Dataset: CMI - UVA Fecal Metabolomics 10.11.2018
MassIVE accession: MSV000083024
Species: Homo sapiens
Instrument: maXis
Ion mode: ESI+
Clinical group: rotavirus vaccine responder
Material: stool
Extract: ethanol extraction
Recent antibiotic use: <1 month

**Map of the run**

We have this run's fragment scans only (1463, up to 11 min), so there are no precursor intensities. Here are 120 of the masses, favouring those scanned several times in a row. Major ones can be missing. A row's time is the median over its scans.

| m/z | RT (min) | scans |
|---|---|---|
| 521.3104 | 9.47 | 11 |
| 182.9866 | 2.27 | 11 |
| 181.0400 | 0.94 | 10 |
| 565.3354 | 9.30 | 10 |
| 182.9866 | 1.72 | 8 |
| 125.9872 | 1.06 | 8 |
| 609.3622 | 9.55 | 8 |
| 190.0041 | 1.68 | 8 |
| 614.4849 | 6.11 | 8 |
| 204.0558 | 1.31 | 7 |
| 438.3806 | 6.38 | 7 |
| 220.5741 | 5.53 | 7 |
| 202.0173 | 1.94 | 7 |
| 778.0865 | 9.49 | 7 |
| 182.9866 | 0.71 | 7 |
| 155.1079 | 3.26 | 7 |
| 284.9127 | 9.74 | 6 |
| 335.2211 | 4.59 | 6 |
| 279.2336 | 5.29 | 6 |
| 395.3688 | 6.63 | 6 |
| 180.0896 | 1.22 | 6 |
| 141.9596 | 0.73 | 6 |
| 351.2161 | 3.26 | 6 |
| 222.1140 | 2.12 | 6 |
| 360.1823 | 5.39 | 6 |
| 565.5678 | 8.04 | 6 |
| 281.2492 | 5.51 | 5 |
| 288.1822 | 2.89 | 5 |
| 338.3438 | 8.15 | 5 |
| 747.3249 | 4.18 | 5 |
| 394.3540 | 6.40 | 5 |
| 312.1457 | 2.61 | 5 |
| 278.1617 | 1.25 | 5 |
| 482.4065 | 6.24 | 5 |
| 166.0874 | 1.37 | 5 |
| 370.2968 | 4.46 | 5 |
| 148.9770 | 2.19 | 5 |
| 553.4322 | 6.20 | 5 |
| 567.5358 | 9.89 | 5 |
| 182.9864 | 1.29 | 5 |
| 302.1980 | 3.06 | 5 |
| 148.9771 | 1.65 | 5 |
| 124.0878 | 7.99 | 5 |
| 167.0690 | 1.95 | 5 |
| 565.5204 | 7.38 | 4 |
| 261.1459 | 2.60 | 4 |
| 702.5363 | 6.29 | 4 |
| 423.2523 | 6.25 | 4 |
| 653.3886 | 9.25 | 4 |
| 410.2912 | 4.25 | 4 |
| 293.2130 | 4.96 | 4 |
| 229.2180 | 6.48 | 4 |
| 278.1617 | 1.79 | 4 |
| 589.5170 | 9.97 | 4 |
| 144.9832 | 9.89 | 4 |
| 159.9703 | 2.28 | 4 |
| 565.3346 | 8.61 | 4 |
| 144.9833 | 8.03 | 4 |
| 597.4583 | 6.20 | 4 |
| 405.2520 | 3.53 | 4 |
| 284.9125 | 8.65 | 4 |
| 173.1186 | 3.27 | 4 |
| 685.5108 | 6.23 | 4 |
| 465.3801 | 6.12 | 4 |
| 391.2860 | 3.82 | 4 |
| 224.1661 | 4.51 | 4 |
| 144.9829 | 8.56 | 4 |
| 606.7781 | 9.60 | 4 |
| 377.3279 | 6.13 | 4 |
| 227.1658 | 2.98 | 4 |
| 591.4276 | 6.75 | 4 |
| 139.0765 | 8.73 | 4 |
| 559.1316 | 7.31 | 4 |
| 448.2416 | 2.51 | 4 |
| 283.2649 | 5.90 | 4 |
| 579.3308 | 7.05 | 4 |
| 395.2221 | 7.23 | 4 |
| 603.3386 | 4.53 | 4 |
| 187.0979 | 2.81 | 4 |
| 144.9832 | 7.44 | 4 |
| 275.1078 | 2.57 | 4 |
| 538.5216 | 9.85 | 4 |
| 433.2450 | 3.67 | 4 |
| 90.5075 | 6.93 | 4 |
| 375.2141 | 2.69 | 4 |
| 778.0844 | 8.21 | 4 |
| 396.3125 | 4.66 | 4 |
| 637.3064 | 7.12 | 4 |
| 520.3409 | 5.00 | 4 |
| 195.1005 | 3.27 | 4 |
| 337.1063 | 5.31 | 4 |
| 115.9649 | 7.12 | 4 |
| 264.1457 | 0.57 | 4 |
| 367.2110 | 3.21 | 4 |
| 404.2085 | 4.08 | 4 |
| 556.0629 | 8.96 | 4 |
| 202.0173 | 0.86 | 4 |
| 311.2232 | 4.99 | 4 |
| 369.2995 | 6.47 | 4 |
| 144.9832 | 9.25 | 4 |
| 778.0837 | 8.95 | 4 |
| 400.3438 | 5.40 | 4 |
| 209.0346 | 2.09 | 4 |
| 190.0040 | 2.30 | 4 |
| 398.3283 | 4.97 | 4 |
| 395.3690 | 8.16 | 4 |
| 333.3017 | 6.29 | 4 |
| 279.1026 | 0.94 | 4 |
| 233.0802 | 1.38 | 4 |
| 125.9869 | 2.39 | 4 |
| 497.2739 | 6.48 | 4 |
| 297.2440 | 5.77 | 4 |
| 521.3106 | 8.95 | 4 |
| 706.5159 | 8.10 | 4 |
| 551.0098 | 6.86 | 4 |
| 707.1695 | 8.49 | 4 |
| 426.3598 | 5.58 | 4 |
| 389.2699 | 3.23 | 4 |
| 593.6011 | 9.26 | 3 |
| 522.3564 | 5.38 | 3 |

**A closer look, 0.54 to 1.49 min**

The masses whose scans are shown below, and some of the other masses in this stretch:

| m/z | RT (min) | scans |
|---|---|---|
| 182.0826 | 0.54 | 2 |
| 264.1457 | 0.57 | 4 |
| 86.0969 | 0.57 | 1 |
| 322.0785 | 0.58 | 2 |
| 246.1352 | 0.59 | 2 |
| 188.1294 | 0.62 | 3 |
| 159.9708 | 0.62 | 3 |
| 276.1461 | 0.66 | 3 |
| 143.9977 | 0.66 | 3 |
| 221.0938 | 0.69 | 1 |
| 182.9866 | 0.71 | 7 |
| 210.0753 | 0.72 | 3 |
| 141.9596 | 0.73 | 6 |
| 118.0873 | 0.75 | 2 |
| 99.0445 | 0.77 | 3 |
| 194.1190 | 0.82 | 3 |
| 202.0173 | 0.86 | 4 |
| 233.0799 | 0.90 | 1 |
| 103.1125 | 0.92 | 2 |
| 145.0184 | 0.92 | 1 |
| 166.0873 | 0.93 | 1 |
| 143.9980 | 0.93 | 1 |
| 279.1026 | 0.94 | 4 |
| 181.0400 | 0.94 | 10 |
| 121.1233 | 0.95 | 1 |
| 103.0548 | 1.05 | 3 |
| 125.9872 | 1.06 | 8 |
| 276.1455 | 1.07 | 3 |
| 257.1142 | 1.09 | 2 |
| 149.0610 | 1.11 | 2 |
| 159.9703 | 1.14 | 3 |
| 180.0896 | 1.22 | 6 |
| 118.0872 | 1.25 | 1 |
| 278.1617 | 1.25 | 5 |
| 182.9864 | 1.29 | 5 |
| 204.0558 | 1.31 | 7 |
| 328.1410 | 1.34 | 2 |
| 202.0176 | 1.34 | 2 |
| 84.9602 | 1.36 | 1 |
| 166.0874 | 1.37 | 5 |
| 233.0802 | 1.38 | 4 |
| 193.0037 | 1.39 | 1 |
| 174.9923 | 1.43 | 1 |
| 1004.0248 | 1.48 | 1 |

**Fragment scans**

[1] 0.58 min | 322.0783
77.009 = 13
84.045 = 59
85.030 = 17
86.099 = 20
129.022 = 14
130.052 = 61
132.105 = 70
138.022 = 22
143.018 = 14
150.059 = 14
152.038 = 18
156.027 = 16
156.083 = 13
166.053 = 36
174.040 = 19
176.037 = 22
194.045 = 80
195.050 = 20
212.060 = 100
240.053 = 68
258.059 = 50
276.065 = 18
Tentative composition C11H16NO10+.

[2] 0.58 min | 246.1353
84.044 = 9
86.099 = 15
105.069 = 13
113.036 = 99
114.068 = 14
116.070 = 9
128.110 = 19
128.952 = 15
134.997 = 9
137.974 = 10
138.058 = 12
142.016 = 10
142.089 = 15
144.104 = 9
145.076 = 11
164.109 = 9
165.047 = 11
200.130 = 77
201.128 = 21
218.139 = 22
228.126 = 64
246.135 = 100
Tentative composition C11H20NO5+.

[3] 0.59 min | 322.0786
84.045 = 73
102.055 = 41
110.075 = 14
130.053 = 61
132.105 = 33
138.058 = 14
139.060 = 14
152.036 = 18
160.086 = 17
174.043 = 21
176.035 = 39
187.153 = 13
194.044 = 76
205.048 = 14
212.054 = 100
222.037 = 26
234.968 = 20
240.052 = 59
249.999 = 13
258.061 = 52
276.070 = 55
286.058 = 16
Likely formula C11H15NO10 ([M+H]+, ion C11H16NO10+). (p = 0.76). Likely class: Carboxylic acids and derivatives.
Peak formulas, by exact mass:
84.045 = C4H6NO+
102.055 = C4H8NO2+
139.060 = C4H11O5+
152.036 = C7H6NO3+
176.035 = C9H6NO3+
240.052 = C10H10NO6+
258.061 = C10H12NO7+ (CH2O2 + H2O lost)
286.058 = C11H12NO8+ (2 H2O lost)

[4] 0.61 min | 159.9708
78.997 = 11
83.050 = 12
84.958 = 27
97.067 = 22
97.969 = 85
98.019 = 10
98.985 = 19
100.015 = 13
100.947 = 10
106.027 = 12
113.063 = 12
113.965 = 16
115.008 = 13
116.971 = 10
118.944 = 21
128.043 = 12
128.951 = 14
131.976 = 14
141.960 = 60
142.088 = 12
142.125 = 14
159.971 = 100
Tentative composition C4H2NO4S+.

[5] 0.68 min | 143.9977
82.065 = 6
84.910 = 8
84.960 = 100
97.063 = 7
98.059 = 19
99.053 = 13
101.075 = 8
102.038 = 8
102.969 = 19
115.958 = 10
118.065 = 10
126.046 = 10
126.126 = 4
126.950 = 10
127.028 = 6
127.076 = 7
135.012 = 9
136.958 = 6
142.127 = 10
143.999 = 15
Not annotated.

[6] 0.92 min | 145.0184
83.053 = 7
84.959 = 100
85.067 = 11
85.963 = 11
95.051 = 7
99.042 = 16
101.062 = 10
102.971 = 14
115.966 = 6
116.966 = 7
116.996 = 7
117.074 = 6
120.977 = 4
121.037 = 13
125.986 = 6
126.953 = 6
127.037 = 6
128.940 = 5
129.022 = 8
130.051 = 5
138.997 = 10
Mass differences fit C3H6 to 102.971.

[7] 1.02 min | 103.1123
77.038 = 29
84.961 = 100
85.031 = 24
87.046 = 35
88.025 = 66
Likely formula C6H14O ([M+H]+, ion C6H15O+).

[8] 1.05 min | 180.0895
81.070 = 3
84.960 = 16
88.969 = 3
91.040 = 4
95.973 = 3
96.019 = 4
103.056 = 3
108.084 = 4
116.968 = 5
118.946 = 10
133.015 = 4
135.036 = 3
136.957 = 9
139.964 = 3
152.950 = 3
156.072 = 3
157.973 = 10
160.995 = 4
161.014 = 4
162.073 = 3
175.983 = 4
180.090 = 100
Fragments with one fitting formula: 103.056 C8H7+, 96.019 C3H2N3O+, 91.040 C3H7O3+.

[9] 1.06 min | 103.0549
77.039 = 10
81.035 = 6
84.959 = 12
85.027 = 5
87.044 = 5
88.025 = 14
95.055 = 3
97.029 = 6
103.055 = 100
Tentative composition C8H7+. Possibly formed in the source.

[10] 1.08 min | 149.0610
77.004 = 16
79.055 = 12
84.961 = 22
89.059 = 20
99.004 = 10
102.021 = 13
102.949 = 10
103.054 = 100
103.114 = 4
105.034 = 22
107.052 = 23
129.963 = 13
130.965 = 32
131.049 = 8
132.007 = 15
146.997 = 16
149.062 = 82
Likely formula C9H8O2 ([M+H]+, ion C9H9O2+).

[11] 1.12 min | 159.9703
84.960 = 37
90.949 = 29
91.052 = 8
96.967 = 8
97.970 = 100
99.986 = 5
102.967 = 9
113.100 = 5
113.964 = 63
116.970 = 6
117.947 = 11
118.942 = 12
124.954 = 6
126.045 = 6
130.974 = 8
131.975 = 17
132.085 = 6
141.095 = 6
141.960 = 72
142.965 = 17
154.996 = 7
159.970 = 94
Likely inorganic or metal-containing ion. (p = 0.80)

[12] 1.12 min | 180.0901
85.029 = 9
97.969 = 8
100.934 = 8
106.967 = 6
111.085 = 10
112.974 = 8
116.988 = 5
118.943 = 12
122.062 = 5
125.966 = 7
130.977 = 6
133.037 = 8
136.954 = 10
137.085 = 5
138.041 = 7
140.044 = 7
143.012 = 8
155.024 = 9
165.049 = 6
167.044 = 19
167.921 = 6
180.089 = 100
Mass differences fit HNCO to 137.085.

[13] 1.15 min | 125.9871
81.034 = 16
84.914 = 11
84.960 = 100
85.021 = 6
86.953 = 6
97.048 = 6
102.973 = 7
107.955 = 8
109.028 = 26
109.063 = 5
Likely inorganic or metal-containing ion. A better scan would help confirm this. (p = 0.76)

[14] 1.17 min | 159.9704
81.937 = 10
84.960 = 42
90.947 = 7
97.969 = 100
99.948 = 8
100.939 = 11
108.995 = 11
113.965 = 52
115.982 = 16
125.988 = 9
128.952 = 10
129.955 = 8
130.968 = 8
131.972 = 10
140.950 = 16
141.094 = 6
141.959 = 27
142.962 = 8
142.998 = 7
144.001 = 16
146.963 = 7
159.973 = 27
Tentative composition C4H2NO4S+.

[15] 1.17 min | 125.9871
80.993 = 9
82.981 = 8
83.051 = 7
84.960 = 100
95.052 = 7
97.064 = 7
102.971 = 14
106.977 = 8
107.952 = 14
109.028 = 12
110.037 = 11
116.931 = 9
Likely inorganic or metal-containing ion. A better scan would help confirm this. (p = 0.76)

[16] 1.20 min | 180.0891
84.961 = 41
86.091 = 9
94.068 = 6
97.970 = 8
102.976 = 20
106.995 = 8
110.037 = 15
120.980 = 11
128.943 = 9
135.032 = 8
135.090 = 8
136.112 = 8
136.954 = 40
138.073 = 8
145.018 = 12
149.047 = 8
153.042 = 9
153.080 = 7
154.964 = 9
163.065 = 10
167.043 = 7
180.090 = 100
Tentative composition C7H10N5O+. This spectrum alone may not be enough to confirm it. Some main peaks are unassigned, so the spectrum may be mixed.

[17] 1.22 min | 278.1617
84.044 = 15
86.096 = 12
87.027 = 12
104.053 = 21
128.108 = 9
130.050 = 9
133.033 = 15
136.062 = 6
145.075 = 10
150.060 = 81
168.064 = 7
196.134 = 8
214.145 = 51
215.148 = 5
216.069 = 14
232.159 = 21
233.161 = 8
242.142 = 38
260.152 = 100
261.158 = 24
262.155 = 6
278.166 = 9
Likely formula C12H23NO6 ([M+H]+, ion C12H24NO6+).

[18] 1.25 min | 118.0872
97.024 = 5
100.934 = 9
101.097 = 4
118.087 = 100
Tentative composition C5H12NO2+.

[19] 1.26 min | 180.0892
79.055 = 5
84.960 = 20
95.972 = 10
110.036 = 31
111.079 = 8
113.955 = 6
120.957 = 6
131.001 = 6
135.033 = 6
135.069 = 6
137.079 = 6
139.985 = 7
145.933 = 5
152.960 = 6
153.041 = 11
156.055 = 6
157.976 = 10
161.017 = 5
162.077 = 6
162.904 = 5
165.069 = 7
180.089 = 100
Tentative composition C7H10N5O+.

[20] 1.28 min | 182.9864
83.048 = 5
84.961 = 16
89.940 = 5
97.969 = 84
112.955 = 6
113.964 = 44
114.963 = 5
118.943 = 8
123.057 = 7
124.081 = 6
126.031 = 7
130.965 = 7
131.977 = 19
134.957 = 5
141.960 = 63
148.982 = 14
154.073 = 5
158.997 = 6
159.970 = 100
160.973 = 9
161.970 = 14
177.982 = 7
Likely inorganic or metal-containing ion. (p = 0.80)

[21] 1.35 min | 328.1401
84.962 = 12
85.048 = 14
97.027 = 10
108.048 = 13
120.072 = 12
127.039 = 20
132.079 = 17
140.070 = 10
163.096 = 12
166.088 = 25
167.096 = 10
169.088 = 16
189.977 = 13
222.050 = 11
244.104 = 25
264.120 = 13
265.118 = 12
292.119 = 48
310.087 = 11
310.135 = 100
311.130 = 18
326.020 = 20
Composition C15H22NO7+; not identified further. A better scan would help confirm this. Some main peaks are unassigned, so the spectrum may be mixed.

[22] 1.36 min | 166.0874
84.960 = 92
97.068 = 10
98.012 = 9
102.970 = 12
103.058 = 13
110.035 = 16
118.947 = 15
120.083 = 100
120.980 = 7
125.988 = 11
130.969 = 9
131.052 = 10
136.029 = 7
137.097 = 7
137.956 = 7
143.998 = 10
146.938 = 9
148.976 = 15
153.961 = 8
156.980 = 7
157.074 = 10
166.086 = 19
Composition C9H12NO2+; not identified further. Some main peaks are unassigned, so the spectrum may be mixed.

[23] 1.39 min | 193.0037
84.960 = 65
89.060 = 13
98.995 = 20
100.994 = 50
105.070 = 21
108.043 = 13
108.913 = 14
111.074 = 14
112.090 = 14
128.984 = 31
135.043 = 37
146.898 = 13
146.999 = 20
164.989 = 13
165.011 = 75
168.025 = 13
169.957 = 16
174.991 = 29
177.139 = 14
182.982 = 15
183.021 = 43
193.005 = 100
Mass differences fit CH2O2 to 146.999.

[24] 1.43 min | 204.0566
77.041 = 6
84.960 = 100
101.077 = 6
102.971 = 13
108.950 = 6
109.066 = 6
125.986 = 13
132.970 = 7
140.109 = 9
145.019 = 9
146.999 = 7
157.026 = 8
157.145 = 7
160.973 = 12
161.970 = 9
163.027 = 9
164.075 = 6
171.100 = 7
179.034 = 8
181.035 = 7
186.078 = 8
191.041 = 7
No annotation.

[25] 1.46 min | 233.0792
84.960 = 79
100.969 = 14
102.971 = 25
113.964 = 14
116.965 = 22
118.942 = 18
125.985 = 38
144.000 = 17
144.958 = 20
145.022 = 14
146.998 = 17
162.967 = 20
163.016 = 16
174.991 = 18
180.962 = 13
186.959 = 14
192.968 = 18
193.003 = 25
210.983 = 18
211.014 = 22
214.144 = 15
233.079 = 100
Tentative composition C11H14NaO4+. Another ion of the same compound would help confirm this. Some main peaks are unassigned, so the spectrum may be mixed.

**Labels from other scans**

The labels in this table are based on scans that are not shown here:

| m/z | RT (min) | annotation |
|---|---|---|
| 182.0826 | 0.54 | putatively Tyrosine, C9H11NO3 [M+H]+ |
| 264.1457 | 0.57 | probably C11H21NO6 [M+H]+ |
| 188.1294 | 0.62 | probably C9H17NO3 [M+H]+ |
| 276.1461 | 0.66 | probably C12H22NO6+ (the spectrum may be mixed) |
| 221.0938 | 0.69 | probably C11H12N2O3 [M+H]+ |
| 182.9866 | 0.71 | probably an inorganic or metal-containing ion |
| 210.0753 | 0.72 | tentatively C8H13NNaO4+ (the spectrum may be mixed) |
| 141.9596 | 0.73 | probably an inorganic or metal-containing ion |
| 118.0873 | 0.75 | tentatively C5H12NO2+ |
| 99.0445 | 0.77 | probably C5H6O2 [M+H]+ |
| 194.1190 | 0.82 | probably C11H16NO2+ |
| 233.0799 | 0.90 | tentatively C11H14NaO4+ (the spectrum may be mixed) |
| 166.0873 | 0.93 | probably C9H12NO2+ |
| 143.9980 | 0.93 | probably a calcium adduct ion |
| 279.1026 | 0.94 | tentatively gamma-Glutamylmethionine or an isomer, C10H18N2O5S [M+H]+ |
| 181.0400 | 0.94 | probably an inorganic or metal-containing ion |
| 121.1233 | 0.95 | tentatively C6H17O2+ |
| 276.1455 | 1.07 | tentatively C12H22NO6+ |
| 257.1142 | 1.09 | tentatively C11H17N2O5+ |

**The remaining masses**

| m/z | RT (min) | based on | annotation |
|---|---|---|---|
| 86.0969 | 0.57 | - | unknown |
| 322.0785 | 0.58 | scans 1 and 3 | probably C11H15NO10 [M+H]+ |
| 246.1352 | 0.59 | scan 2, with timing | probably [M+H-H2O]+ of the molecule that gives 264.1457 (C11H21NO6) |
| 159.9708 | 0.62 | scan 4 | tentatively C4H2NO4S+ |
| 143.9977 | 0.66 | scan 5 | unknown |
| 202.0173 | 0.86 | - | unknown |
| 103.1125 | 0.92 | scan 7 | probably C6H14O [M+H]+ |
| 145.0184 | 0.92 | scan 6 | unknown |
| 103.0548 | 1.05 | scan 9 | tentatively C8H7+ |
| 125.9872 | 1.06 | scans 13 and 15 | probably an inorganic or metal-containing ion |
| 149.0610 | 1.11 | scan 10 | probably C9H8O2 [M+H]+ |
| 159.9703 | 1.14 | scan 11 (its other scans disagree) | probably an inorganic or metal-containing ion |
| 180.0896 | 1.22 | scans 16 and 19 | tentatively C7H10N5O+ (the spectrum may be mixed) |
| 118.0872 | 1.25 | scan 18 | tentatively C5H12NO2+ |
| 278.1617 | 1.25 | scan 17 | probably C12H23NO6 [M+H]+ |
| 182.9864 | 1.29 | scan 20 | probably an inorganic or metal-containing ion |
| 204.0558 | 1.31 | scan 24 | unknown |
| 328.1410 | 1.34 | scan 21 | probably C15H22NO7+ (the spectrum may be mixed) |
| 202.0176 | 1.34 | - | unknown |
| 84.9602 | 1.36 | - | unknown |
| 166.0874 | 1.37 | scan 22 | probably C9H12NO2+ (the spectrum may be mixed) |
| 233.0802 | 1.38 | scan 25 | tentatively C11H14NaO4+ (the spectrum may be mixed) |
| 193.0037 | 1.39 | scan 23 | unknown |
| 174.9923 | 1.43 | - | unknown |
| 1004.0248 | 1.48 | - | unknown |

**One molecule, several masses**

- At 0.57 min, 2 masses probably come from one molecule, C11H21NO6: 264.1457 [M+H]+ and 246.1352 [M+H-H2O]+.